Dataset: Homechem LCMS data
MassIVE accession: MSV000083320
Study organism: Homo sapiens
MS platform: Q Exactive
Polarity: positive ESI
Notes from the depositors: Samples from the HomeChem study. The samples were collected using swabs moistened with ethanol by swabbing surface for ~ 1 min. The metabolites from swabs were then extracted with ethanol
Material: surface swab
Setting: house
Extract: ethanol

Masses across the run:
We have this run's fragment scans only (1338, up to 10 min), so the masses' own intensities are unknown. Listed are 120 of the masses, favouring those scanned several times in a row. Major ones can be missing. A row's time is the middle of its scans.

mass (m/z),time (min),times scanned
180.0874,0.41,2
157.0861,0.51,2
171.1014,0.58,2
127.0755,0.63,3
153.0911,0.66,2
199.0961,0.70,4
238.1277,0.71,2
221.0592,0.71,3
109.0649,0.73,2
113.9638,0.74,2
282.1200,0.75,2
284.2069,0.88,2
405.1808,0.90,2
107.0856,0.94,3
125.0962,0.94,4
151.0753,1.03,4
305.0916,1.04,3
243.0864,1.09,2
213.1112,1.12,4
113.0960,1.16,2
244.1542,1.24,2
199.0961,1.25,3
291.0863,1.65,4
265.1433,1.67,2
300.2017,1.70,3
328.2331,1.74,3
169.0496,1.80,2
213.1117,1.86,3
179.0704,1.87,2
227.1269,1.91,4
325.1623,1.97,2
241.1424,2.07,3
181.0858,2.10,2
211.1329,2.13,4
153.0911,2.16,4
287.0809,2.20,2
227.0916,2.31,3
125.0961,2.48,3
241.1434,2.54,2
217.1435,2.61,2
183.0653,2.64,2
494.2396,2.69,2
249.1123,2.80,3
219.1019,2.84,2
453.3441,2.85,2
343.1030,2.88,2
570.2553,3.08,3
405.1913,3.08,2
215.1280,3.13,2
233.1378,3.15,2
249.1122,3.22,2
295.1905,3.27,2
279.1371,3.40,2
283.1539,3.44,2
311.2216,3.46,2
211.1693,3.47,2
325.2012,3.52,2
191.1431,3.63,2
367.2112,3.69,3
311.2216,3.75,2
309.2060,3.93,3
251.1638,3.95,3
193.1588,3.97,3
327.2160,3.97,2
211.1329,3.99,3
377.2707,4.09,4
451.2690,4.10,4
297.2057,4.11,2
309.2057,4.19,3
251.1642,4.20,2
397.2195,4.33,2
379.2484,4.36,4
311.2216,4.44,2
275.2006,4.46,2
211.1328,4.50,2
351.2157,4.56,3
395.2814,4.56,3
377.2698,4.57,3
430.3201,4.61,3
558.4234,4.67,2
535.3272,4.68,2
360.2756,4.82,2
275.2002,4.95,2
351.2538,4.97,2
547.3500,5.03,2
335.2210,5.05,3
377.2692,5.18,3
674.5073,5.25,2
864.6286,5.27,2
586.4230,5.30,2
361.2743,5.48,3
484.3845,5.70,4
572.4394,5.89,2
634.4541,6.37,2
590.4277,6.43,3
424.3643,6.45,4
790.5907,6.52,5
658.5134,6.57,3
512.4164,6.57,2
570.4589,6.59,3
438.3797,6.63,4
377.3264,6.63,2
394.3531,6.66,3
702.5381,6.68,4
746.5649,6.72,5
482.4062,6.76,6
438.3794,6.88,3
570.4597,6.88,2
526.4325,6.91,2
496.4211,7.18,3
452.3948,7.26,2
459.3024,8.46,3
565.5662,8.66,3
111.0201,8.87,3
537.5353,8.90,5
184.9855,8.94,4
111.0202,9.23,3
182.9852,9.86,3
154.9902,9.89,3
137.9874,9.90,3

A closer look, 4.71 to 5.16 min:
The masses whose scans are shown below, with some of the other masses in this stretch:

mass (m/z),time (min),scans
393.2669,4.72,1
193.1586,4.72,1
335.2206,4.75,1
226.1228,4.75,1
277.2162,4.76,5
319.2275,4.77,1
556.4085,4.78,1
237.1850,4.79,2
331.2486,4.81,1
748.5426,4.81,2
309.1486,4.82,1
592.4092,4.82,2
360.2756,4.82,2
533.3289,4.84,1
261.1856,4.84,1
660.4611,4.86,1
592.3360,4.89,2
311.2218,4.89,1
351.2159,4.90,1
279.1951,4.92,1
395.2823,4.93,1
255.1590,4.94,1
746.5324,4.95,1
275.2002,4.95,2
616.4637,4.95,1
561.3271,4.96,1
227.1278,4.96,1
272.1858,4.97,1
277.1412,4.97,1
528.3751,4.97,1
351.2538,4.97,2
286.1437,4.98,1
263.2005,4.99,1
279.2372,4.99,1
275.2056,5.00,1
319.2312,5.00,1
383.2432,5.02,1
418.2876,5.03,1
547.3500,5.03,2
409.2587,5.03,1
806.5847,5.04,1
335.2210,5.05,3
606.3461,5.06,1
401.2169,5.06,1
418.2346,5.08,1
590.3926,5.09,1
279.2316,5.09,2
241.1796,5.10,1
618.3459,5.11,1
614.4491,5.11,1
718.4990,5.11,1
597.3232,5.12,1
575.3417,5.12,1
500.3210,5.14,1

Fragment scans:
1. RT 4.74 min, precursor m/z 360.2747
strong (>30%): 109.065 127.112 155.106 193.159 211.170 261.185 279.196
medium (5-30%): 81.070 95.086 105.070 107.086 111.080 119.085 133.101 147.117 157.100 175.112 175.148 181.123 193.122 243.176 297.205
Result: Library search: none. Tentative formulas, best first: C19H38NO5+, score 0.83. If C19H38NO5+: assigned ions: 279.196 C17H27O3+, 261.185 C17H25O2+, 211.170 C13H23O2+, 193.159 C13H21O+, 193.122 C12H17O2+, 181.123 C11H17O2+, 175.148 C13H19+, 175.112 C12H15O+, 157.100 C12H13+, 155.106 C9H15O2+, 147.117 C11H15+, 133.101 C10H13+, 127.112 C8H15O+, 119.085 C9H11+, 111.080 C7H11O+, 109.065 C7H9O+, 107.086 C8H11+, 105.070 C8H9+, 95.086 C7H11+, 81.070 C6H9+.

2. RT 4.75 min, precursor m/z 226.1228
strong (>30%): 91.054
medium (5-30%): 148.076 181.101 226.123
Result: The ion is C15H16NO+.
Assigned peaks:
  91.054 C7H7+
  148.076 C9H10NO+ (loss of C6H6)
  181.101 C14H13+ (loss of CH3NO)
  226.123 C15H16NO+ (precursor)

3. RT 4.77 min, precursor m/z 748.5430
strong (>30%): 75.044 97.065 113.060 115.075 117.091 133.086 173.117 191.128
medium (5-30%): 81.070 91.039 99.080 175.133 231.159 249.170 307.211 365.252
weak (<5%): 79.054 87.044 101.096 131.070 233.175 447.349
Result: Ion C36H78NO14+, likely [M+NH4]+ of C36H74O14; structure open.
Assigned peaks:
  75.044 C3H7O2+
  79.054 C6H7+
  81.070 C6H9+
  87.044 C4H7O2+
  91.039 C3H7O3+
  97.065 C6H9O+
  99.080 C6H11O+
  101.096 C6H13O+
  113.060 C6H9O2+
  115.075 C6H11O2+
  117.091 C6H13O2+
  131.070 C6H11O3+
  133.086 C6H13O3+
  173.117 C9H17O3+
  175.133 C9H19O3+
  191.128 C9H19O4+
  231.159 C12H23O4+
  233.175 C12H25O4+
  249.170 C12H25O5+
  307.211 C15H31O6+
  365.252 C18H37O7+

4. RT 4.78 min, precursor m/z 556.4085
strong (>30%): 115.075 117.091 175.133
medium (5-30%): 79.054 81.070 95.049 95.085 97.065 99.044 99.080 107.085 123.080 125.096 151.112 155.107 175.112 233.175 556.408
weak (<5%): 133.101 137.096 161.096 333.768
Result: Ion C27H58NO10+, likely [M+NH4]+ of C27H54O10; structure open.
Assigned peaks:
  79.054 C6H7+
  81.070 C6H9+
  95.049 C6H7O+
  95.085 C7H11+
  97.065 C6H9O+
  99.044 C5H7O2+
  99.080 C6H11O+
  107.085 C8H11+
  115.075 C6H11O2+
  117.091 C6H13O2+
  123.080 C8H11O+
  125.096 C8H13O+
  133.101 C10H13+
  137.096 C9H13O+
  151.112 C10H15O+
  155.107 C9H15O2+
  161.096 C11H13O+
  175.112 C12H15O+
  175.133 C9H19O3+
  233.175 C12H25O4+
  556.408 C27H58NO10+ (precursor)

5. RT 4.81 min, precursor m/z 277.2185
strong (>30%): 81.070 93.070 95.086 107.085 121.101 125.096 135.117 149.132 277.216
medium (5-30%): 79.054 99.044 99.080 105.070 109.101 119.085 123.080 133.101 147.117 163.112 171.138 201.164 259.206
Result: Tentative composition C18H29O2+.
Assigned peaks:
  79.054 C6H7+
  81.070 C6H9+
  93.070 C7H9+
  95.086 C7H11+
  99.044 C5H7O2+
  99.080 C6H11O+
  105.070 C8H9+
  107.085 C8H11+
  109.101 C8H13+
  119.085 C9H11+
  121.101 C9H13+
  123.080 C8H11O+
  125.096 C8H13O+
  133.101 C10H13+
  135.117 C10H15+
  147.117 C11H15+
  149.132 C11H17+
  163.112 C11H15O+
  171.138 C10H19O2+
  201.164 C15H21+ (loss of C3H8O2)
  259.206 C18H27O+ (loss of H2O)
  277.216 C18H29O2+ (precursor)

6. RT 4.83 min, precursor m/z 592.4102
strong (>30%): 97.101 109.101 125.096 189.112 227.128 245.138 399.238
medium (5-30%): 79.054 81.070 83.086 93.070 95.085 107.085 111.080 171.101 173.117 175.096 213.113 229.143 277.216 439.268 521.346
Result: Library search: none. Formula: undetermined. Low-mass fragments fit 173.117 C9H17O3+, 125.096 C8H13O+, 111.080 C7H11O+, 109.101 C8H13+, 107.085 C8H11+, 97.101 C7H13+, 95.085 C7H11+, 93.070 C7H9+, 83.086 C6H11+, 81.070 C6H9+, 79.054 C6H7+.

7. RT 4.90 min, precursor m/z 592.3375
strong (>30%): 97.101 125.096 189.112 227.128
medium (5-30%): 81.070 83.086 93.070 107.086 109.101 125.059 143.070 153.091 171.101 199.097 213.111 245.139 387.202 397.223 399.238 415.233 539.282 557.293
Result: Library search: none. Formula: undetermined. Low-mass fragments fit 171.101 C9H15O3+, 125.096 C8H13O+, 109.101 C8H13+, 107.086 C8H11+, 97.101 C7H13+, 93.070 C7H9+, 83.086 C6H11+, 81.070 C6H9+.

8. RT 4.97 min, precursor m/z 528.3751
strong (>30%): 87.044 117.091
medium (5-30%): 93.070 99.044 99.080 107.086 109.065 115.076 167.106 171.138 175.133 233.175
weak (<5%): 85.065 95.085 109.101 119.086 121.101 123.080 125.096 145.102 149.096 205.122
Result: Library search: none. Tentative formulas, best first: C25H54NO10+, score 0.42. Low-mass fragments fit 171.138 C10H19O2+, 117.091 C6H13O2+, 115.076 C6H11O2+, 109.065 C7H9O+, 107.086 C8H11+, 99.080 C6H11O+, 99.044 C5H7O2+, 93.070 C7H9+, 87.044 C4H7O2+.

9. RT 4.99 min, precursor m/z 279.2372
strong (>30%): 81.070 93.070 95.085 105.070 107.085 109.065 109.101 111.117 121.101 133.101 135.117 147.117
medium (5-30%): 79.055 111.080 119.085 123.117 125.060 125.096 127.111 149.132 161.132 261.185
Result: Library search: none. Formula: undetermined. Low-mass fragments fit 79.055 C6H7+.

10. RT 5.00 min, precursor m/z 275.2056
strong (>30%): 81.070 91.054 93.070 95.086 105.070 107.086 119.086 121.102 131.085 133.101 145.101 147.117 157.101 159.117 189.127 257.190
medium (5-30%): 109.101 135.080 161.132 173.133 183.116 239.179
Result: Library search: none. Formula: undetermined.

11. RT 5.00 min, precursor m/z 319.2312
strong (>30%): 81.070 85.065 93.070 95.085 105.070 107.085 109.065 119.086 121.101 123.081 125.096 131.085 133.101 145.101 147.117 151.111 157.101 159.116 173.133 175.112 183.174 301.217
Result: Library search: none. Tentative formulas, best first: C17H35O3S+, score 0.62. The first would be C17H34O3S as [M+H]+. If C17H35O3S+: assigned product ions: 183.174 C12H23O+, 173.133 C13H17+, 159.116 C12H15+, 151.111 C10H15O+, 147.117 C11H15+, 145.101 C11H13+, 133.101 C10H13+, 131.085 C10H11+, 125.096 C8H13O+, 123.081 C8H11O+, 121.101 C9H13+, 119.086 C9H11+, 109.065 C7H9O+, 107.085 C8H11+, 105.070 C8H9+, 95.085 C7H11+, 93.070 C7H9+, 85.065 C5H9O+, 81.070 C6H9+.

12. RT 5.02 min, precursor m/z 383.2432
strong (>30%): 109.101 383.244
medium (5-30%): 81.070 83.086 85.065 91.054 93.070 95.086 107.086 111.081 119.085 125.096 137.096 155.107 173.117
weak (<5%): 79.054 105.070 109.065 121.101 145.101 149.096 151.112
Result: Tentative composition C21H35O6+.
Assigned peaks:
  81.070 C6H9+
  83.086 C6H11+
  85.065 C5H9O+
  91.054 C7H7+
  93.070 C7H9+
  95.086 C7H11+
  107.086 C8H11+
  109.065 C7H9O+
  109.101 C8H13+
  111.081 C7H11O+
  119.085 C9H11+
  121.101 C9H13+
  125.096 C8H13O+
  137.096 C9H13O+
  149.096 C10H13O+
  151.112 C10H15O+
  155.107 C9H15O2+
  173.117 C9H17O3+
  383.244 C21H35O6+ (precursor)

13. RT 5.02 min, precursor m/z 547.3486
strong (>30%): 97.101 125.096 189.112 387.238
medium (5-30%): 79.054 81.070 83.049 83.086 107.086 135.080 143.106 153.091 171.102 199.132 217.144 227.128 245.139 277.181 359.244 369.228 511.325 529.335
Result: Ion C28H51O10+, likely [M+H]+ of C28H50O10; structure open.
Assigned peaks:
  79.054 C6H7+
  81.070 C6H9+
  83.049 C5H7O+
  83.086 C6H11+
  97.101 C7H13+
  107.086 C8H11+
  125.096 C8H13O+
  135.080 C9H11O+
  143.106 C8H15O2+
  153.091 C9H13O2+
  171.102 C9H15O3+
  189.112 C9H17O4+
  217.144 C11H21O4+
  227.128 C12H19O4+
  245.139 C12H21O5+
  277.181 C17H25O3+
  359.244 C19H35O6+
  369.228 C20H33O6+
  387.238 C20H35O7+
  511.325 C28H47O8+ (loss of 2 H2O)
  529.335 C28H49O9+ (loss of H2O)

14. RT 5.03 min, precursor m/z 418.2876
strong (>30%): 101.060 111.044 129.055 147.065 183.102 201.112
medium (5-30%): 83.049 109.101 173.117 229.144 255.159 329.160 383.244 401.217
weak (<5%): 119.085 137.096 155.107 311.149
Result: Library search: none. Formula: undetermined. Low-mass fragments fit 173.117 C9H17O3+, 147.065 C6H11O4+, 129.055 C6H9O3+, 111.044 C6H7O2+, 109.101 C8H13+, 101.060 C5H9O2+, 83.049 C5H7O+.

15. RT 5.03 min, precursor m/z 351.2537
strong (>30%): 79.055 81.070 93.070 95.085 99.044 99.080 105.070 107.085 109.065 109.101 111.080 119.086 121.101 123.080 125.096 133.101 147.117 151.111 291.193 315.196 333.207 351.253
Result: Tentative composition C21H35O4+.
Assigned peaks:
  79.055 C6H7+
  81.070 C6H9+
  93.070 C7H9+
  95.085 C7H11+
  99.044 C5H7O2+
  99.080 C6H11O+
  105.070 C8H9+
  107.085 C8H11+
  109.065 C7H9O+
  109.101 C8H13+
  111.080 C7H11O+
  119.086 C9H11+
  121.101 C9H13+
  123.080 C8H11O+
  125.096 C8H13O+
  133.101 C10H13+
  147.117 C11H15+
  151.111 C10H15O+
  351.253 C21H35O4+ (precursor)

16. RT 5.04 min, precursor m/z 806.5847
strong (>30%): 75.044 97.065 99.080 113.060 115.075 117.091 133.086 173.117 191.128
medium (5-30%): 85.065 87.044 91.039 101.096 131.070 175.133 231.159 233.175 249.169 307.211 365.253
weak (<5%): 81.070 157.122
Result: Ion C39H84NO15+, likely [M+NH4]+ of C39H80O15; structure open.
Assigned peaks:
  75.044 C3H7O2+
  81.070 C6H9+
  85.065 C5H9O+
  87.044 C4H7O2+
  91.039 C3H7O3+
  97.065 C6H9O+
  99.080 C6H11O+
  101.096 C6H13O+
  113.060 C6H9O2+
  115.075 C6H11O2+
  117.091 C6H13O2+
  131.070 C6H11O3+
  133.086 C6H13O3+
  157.122 C9H17O2+
  173.117 C9H17O3+
  175.133 C9H19O3+
  191.128 C9H19O4+
  231.159 C12H23O4+
  233.175 C12H25O4+
  249.169 C12H25O5+
  307.211 C15H31O6+
  365.253 C18H37O7+

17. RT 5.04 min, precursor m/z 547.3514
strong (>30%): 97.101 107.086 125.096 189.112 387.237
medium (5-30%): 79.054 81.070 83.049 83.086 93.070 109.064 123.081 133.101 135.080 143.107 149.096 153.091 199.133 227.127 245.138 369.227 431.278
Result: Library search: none. Tentative formulas, best first: C27H52N2O7P+, score 0.51. The first would be C27H51N2O7P as [M+H]+. If C27H52N2O7P+: assigned ions: 227.127 C12H19O4+, 199.133 C11H19O3+, 189.112 C9H17O4+, 153.091 C9H13O2+, 149.096 C10H13O+, 143.107 C8H15O2+, 135.080 C9H11O+, 133.101 C10H13+, 125.096 C8H13O+, 123.081 C8H11O+, 109.064 C7H9O+, 107.086 C8H11+, 97.101 C7H13+, 93.070 C7H9+, 83.086 C6H11+, 83.049 C5H7O+, 81.070 C6H9+, 79.054 C6H7+.

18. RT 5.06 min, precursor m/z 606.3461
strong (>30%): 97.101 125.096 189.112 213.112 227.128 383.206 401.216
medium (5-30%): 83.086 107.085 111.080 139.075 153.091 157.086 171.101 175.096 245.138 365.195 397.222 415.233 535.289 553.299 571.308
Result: Tentative composition C29H52NO12+.
Assigned peaks:
  83.086 C6H11+
  97.101 C7H13+
  107.085 C8H11+
  111.080 C7H11O+
  125.096 C8H13O+
  139.075 C8H11O2+
  153.091 C9H13O2+
  157.086 C8H13O3+
  171.101 C9H15O3+
  175.096 C8H15O4+
  189.112 C9H17O4+
  213.112 C11H17O4+
  227.128 C12H19O4+
  245.138 C12H21O5+
  383.206 C20H31O7+
  397.222 C21H33O7+
  401.216 C20H33O8+
  415.233 C21H35O8+
  535.289 C29H43O9+
  553.299 C29H45O10+ (loss of 2 H2O + NH3)

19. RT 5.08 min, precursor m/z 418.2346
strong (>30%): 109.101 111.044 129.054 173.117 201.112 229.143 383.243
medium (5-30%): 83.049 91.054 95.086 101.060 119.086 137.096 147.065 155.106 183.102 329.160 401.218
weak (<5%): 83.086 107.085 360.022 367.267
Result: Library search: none. Tentative formulas, best first: C20H37NO6P+, score 0.27. Low-mass fragments fit 173.117 C9H17O3+, 155.106 C9H15O2+, 137.096 C9H13O+, 129.054 C6H9O3+, 119.086 C9H11+, 111.044 C6H7O2+, 109.101 C8H13+, 101.060 C5H9O2+, 95.086 C7H11+, 91.054 C7H7+, 83.049 C5H7O+.

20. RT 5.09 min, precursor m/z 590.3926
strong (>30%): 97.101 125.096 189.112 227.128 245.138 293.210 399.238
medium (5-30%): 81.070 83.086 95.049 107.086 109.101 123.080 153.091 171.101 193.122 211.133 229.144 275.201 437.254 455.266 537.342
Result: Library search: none. Formula: undetermined. Low-mass fragments fit 171.101 C9H15O3+, 125.096 C8H13O+, 123.080 C8H11O+, 109.101 C8H13+, 107.086 C8H11+, 97.101 C7H13+, 95.049 C6H7O+, 83.086 C6H11+, 81.070 C6H9+.

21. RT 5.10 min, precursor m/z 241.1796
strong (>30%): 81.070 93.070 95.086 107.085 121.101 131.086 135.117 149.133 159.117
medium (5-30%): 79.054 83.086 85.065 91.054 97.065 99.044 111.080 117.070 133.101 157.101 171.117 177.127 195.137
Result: A weak lead: FA 12:2;O ethyl ester, C14H24O3, [M+H]+.
Assigned peaks:
  79.054 C6H7+
  81.070 C6H9+
  83.086 C6H11+
  85.065 C5H9O+
  91.054 C7H7+
  93.070 C7H9+
  95.086 C7H11+
  97.065 C6H9O+
  99.044 C5H7O2+
  107.085 C8H11+
  111.080 C7H11O+
  117.070 C9H9+
  121.101 C9H13+
  131.086 C10H11+
  135.117 C10H15+
  149.133 C11H17+ (loss of C3H8O3)
  157.101 C12H13+
  159.117 C12H15+
  171.117 C13H15+
  177.127 C12H17O+
  195.137 C12H19O2+ (loss of C2H6O)

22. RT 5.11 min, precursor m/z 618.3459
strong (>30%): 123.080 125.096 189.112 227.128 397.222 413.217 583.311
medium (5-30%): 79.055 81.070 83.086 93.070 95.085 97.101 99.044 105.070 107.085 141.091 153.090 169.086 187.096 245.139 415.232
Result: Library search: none. Tentative formulas, best first: C30H52NO12+, score 0.16. Low-mass fragments fit 141.091 C8H13O2+, 125.096 C8H13O+, 123.080 C8H11O+, 107.085 C8H11+, 105.070 C8H9+, 99.044 C5H7O2+, 97.101 C7H13+, 95.085 C7H11+, 93.070 C7H9+, 83.086 C6H11+, 81.070 C6H9+, 79.055 C6H7+.

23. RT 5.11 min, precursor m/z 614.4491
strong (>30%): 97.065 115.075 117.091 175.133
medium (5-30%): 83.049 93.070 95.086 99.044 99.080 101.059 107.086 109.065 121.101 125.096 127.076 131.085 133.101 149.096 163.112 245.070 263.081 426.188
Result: Ion C30H64NO11+, likely [M+NH4]+ of C30H60O11; structure open. Class: Organooxygen compounds. This scan alone may not settle the call.
Assigned peaks:
  83.049 C5H7O+
  93.070 C7H9+
  95.086 C7H11+
  97.065 C6H9O+
  99.044 C5H7O2+
  99.080 C6H11O+
  101.059 C5H9O2+
  107.086 C8H11+
  109.065 C7H9O+
  115.075 C6H11O2+
  117.091 C6H13O2+
  121.101 C9H13+
  125.096 C8H13O+
  127.076 C7H11O2+
  131.085 C10H11+
  133.101 C10H13+
  149.096 C10H13O+
  163.112 C11H15O+
  175.133 C9H19O3+
Chance of each structure for C30H60O11 [M+NH4]+:
  CC(O)COC(C)COC(C)COC(C)COC(C)COC(C)COC(C)COC(C)COC(C)COCC1CO1 (in silico), p=0.11
  something else, p=0.89

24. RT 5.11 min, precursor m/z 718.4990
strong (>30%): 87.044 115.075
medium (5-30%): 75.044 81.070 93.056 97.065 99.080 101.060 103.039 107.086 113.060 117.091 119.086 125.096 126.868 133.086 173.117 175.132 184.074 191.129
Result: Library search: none. Tentative formulas, best first: C38H73NO9P+, score 0.30; C40H68N3O8+, score 0.09. Low-mass fragments fit 173.117 C9H17O3+, 133.086 C6H13O3+, 117.091 C6H13O2+, 115.075 C6H11O2+, 113.060 C6H9O2+, 107.086 C8H11+, 103.039 C4H7O3+, 101.060 C5H9O2+, 99.080 C6H11O+, 97.065 C6H9O+, 87.044 C4H7O2+, 81.070 C6H9+, 75.044 C3H7O2+.

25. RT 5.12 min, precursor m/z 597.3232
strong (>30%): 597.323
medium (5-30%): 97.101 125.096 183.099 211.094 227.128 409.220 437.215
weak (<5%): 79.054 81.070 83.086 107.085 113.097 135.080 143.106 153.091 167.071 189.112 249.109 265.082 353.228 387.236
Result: Tentative composition C29H50NaO11+.
Assigned peaks:
  79.054 C6H7+
  81.070 C6H9+
  83.086 C6H11+
  97.101 C7H13+
  107.085 C8H11+
  125.096 C8H13O+
  135.080 C9H11O+
  143.106 C8H15O2+
  153.091 C9H13O2+
  167.071 C9H11O3+
  183.099 C8H16NaO3+
  189.112 C9H17O4+
  211.094 C9H16NaO4+
  227.128 C12H19O4+
  249.109 C12H18NaO4+
  387.236 C18H36NaO7+
  409.220 C20H34NaO7+
  437.215 C21H34NaO8+
  597.323 C29H50NaO11+ (precursor)

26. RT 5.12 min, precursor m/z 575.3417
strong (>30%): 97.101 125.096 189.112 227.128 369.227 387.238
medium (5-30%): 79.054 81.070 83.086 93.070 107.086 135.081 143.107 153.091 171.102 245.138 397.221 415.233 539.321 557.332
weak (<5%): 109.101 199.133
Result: Tentative composition C29H51O11+.
Assigned peaks:
  79.054 C6H7+
  81.070 C6H9+
  83.086 C6H11+
  93.070 C7H9+
  97.101 C7H13+
  107.086 C8H11+
  109.101 C8H13+
  125.096 C8H13O+
  135.081 C9H11O+
  143.107 C8H15O2+
  153.091 C9H13O2+
  171.102 C9H15O3+
  189.112 C9H17O4+
  227.128 C12H19O4+
  245.138 C12H21O5+
  369.227 C20H33O6+
  387.238 C20H35O7+
  397.221 C21H33O7+
  415.233 C21H35O8+
  539.321 C29H47O9+ (loss of 2 H2O)
  557.332 C29H49O10+ (loss of H2O)

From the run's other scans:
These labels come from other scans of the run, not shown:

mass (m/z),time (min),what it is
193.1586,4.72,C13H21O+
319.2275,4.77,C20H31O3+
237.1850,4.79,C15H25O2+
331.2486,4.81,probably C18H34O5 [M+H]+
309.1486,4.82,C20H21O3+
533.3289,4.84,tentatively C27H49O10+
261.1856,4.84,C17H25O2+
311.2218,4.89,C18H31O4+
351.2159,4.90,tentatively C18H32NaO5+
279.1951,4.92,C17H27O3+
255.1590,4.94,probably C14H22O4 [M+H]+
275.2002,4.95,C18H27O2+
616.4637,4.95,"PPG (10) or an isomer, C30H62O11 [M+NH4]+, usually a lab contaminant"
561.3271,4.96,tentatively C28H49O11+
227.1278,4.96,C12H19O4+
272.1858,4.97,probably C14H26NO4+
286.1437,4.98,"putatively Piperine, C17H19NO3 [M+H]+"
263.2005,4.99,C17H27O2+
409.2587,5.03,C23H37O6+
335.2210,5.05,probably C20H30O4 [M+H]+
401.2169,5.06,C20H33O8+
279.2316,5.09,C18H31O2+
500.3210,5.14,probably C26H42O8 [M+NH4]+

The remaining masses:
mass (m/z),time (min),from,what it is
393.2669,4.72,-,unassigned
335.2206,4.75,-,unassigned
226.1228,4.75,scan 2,C15H16NO+
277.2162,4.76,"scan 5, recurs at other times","tentatively C18H29O2+ (perhaps background, or a peak's tail)"
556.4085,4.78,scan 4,probably C27H54O10 [M+NH4]+
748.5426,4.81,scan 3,probably C36H74O14 [M+NH4]+
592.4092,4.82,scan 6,unassigned
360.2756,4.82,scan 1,unassigned
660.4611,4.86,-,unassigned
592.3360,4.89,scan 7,unassigned
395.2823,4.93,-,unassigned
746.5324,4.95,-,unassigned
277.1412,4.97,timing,probably [M+Na]+ of the molecule that gives 255.1590 (C14H22O4)
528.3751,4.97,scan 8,unassigned
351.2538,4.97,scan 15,tentatively C21H35O4+
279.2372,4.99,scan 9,unassigned
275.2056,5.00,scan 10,unassigned
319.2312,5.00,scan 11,unassigned
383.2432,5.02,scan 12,tentatively C21H35O6+
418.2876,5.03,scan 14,unassigned
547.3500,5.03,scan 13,probably C28H50O10 [M+H]+
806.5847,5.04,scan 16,probably C39H80O15 [M+NH4]+
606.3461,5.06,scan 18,tentatively C29H52NO12+
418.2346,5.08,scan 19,unassigned
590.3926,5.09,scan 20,unassigned
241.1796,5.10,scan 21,"tentatively FA 12:2;O ethyl ester, C14H24O3 [M+H]+"
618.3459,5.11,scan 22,unassigned
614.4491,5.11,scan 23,probably C30H60O11 [M+NH4]+
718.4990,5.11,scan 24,unassigned
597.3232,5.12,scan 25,tentatively C29H50NaO11+
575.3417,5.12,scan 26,tentatively C29H51O11+

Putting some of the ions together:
- At 4.94 min, 2 masses probably come from one molecule, C14H22O4: 255.1590 [M+H]+ and 277.1412 [M+Na]+.